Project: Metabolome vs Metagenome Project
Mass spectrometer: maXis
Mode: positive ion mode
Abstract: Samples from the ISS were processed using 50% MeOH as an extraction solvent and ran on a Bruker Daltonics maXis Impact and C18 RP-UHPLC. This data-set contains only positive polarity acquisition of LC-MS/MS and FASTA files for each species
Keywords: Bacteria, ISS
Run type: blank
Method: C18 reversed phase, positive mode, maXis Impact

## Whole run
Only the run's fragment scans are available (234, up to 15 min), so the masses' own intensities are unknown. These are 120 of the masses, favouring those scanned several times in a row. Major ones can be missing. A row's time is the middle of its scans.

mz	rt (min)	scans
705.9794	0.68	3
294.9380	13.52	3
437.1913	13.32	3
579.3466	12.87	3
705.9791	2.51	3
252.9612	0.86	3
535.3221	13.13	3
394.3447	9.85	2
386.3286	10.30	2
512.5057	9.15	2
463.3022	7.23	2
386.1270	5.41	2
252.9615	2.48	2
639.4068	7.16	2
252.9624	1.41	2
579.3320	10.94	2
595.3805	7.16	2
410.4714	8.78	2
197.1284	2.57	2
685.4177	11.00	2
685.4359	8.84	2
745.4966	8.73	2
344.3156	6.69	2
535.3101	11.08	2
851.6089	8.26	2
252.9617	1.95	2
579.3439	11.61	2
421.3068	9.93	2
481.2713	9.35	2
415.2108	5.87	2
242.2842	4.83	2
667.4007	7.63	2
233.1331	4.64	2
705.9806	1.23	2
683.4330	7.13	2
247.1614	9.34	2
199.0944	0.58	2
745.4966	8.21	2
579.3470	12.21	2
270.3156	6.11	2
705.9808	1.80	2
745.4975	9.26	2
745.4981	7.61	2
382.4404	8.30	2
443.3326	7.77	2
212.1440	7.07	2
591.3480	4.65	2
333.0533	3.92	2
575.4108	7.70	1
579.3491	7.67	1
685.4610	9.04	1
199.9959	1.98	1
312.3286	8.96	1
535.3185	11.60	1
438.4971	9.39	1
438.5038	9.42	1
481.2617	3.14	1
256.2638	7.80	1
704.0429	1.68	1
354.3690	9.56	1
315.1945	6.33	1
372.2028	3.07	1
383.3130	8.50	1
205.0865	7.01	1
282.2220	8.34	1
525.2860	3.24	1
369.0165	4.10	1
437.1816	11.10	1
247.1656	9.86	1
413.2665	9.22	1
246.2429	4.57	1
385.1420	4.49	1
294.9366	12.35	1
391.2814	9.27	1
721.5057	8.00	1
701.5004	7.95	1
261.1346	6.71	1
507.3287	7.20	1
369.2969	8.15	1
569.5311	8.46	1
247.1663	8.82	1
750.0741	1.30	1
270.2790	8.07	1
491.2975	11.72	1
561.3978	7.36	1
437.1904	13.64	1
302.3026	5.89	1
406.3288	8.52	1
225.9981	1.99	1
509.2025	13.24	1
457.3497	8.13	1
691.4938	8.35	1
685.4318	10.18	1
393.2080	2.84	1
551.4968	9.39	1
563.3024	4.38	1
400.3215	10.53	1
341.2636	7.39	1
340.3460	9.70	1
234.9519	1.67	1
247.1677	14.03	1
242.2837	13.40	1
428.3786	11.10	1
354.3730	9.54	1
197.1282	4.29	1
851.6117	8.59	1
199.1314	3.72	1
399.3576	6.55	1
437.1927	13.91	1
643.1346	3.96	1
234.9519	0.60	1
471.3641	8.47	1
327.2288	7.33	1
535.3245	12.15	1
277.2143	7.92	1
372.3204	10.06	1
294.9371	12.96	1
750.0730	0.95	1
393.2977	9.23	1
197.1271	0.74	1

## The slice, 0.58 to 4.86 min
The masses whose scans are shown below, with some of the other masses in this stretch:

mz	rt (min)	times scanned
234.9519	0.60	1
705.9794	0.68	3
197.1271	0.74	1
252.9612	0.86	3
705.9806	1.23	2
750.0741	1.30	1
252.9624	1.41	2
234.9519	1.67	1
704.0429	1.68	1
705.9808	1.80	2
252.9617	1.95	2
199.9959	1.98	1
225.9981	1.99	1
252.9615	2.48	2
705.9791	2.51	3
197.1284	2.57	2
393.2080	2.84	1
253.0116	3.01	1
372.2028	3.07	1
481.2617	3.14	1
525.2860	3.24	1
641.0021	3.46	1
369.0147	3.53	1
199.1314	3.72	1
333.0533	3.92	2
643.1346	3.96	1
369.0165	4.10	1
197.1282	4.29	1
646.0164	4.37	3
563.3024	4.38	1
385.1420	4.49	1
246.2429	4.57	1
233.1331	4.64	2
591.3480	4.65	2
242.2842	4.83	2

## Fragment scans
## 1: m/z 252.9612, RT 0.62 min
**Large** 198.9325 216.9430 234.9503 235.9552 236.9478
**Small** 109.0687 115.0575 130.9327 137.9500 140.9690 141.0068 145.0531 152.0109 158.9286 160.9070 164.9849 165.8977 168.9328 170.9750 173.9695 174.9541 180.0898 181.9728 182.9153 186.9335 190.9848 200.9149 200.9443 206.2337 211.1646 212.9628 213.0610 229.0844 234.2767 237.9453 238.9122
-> Likely inorganic or metal-containing ion.

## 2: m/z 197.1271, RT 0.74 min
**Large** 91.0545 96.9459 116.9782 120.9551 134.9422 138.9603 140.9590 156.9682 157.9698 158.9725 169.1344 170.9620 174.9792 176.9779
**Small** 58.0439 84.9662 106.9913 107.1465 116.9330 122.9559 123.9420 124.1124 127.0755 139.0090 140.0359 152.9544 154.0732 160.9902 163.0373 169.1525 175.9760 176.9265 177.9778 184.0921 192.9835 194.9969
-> Fragments with one fitting formula: 127.0755 C7H11O2+, 124.1124 C8H14N+, 91.0545 C7H7+.

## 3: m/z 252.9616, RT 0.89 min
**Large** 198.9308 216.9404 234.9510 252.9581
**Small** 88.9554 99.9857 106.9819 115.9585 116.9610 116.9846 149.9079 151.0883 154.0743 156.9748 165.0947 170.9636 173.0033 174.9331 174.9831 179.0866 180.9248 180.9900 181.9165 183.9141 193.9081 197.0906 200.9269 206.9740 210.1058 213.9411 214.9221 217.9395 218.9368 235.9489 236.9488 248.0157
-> Likely inorganic or metal-containing ion.

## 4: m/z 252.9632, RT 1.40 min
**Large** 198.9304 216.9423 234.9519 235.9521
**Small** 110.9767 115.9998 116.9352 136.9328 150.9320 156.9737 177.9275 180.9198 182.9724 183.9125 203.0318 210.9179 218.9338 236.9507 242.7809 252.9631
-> Likely inorganic or metal-containing ion.

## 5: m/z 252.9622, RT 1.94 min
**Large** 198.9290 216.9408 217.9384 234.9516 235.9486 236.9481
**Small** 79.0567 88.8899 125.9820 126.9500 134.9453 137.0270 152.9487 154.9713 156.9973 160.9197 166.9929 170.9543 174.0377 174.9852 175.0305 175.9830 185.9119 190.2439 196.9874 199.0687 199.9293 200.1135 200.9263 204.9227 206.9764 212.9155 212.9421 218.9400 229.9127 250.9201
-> Likely inorganic or metal-containing ion.

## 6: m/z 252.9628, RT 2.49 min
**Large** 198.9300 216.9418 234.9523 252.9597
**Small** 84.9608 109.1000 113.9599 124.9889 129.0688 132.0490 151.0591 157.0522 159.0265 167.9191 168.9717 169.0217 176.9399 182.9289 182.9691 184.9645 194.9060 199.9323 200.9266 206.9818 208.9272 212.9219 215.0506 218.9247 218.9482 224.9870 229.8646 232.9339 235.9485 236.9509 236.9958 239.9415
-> Likely inorganic or metal-containing ion.

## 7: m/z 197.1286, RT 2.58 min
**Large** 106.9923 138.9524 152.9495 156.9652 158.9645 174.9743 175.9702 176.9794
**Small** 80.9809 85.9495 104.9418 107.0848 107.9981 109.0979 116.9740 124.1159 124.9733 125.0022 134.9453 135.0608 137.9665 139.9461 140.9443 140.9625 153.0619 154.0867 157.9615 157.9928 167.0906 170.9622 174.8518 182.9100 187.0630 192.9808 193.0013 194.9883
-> Ion formula probably C10H17N2O2+. Some main peaks are unassigned, so the spectrum may be mixed.

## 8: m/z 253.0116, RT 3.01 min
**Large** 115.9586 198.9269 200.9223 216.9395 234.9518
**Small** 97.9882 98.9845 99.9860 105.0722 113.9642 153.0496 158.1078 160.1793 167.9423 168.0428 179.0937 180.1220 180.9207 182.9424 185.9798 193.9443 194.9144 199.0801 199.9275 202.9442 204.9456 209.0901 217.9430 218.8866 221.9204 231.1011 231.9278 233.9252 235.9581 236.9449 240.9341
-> Likely inorganic or metal-containing ion.

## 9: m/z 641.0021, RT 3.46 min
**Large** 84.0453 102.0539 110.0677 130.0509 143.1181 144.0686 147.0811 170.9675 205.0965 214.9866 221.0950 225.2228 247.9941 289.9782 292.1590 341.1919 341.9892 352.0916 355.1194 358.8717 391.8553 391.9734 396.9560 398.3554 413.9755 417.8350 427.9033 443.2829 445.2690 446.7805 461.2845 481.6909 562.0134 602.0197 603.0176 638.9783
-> Fragments with one fitting formula: 143.1181 C7H15N2O+, 102.0539 C4H8NO2+, 84.0453 C4H6NO+.

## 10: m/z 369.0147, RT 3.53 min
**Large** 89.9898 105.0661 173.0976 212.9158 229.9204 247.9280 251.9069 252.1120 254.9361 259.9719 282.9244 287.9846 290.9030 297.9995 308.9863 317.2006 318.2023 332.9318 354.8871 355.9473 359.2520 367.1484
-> Likely inorganic or metal-containing ion.

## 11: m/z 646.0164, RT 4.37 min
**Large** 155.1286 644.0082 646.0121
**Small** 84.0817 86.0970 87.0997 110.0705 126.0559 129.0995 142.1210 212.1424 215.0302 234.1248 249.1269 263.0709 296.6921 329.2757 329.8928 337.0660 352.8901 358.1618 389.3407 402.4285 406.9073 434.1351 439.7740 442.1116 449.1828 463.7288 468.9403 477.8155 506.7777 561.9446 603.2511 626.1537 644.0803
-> Fragments with one fitting formula: 155.1286 C7H15N4+, 110.0705 C5H8N3+, 86.0970 C5H12N+.

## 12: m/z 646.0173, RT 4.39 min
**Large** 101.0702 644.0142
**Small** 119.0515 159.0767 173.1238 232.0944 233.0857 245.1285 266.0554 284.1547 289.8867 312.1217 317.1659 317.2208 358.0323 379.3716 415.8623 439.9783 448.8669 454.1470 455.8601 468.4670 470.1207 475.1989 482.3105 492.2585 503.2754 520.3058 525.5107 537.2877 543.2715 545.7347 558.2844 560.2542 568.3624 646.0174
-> Fragments with one fitting formula: 101.0702 C4H9N2O+.

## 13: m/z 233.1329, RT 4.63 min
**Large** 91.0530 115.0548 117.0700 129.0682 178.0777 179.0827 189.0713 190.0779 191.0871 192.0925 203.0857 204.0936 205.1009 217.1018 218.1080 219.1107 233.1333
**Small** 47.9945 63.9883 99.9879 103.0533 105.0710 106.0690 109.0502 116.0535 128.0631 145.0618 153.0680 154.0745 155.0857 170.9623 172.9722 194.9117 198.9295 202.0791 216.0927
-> Composition C18H17+; not identified further.
Assigned peaks: m/z 103.0533 C8H7+ | m/z 115.0548 C9H7+ | m/z 117.0700 C9H9+ | m/z 155.0857 C12H11+ (C6H6 lost) | m/z 178.0777 C14H10+• | m/z 190.0779 C15H10+• | m/z 192.0925 C15H12+• | m/z 203.0857 C16H11+ (C2H6 lost) | m/z 204.0936 C16H12+• | m/z 205.1009 C16H13+ (C2H4 lost) | m/z 217.1018 C17H13+ (CH4 lost) | m/z 218.1080 C17H14+• | m/z 233.1333 C18H17+ (precursor)

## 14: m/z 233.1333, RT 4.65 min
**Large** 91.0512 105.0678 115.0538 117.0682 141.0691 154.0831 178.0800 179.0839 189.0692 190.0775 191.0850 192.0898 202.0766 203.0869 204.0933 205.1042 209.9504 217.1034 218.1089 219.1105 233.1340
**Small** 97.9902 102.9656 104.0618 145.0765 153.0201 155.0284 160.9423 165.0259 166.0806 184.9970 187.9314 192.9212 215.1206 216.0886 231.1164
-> Ion formula probably C18H17+. The call may need more than this one scan. Some main peaks are unassigned, so the spectrum may be mixed.

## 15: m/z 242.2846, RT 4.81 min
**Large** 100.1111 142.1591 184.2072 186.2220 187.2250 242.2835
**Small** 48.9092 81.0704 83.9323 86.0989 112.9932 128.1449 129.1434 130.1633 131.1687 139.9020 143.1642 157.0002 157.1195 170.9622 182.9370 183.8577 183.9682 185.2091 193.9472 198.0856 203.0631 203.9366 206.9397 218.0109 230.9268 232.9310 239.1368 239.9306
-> Composition C16H36N+; not identified further. A better scan would help confirm this.
Assigned peaks: m/z 100.1111 C6H14N+ | m/z 142.1591 C9H20N+ | m/z 186.2220 C12H28N+ (C4H8 lost) | m/z 242.2835 C16H36N+ (precursor)

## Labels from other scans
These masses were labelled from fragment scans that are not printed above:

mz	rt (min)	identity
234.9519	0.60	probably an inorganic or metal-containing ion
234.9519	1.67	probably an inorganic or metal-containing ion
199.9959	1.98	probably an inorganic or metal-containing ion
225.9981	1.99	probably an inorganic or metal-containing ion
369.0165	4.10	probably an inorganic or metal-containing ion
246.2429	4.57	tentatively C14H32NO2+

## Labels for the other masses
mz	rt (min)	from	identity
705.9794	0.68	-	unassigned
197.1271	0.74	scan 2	unassigned
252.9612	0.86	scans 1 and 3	probably an inorganic or metal-containing ion
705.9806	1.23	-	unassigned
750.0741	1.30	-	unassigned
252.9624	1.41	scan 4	probably an inorganic or metal-containing ion
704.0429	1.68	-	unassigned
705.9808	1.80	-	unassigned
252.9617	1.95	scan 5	probably an inorganic or metal-containing ion
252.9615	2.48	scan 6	probably an inorganic or metal-containing ion
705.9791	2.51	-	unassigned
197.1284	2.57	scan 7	tentatively C10H17N2O2+ (the spectrum may be mixed)
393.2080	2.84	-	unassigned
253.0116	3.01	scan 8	probably an inorganic or metal-containing ion
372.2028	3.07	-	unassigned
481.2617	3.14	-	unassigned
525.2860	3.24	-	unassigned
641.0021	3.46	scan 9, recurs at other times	unassigned (perhaps background, or a peak's tail)
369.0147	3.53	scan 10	probably an inorganic or metal-containing ion
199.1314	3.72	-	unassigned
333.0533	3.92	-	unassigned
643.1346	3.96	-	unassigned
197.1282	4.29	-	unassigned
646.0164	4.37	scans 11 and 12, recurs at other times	unassigned (perhaps background, or a peak's tail)
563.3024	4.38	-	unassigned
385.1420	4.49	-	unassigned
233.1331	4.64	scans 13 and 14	C18H17+
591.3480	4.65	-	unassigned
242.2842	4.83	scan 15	probably C16H36N+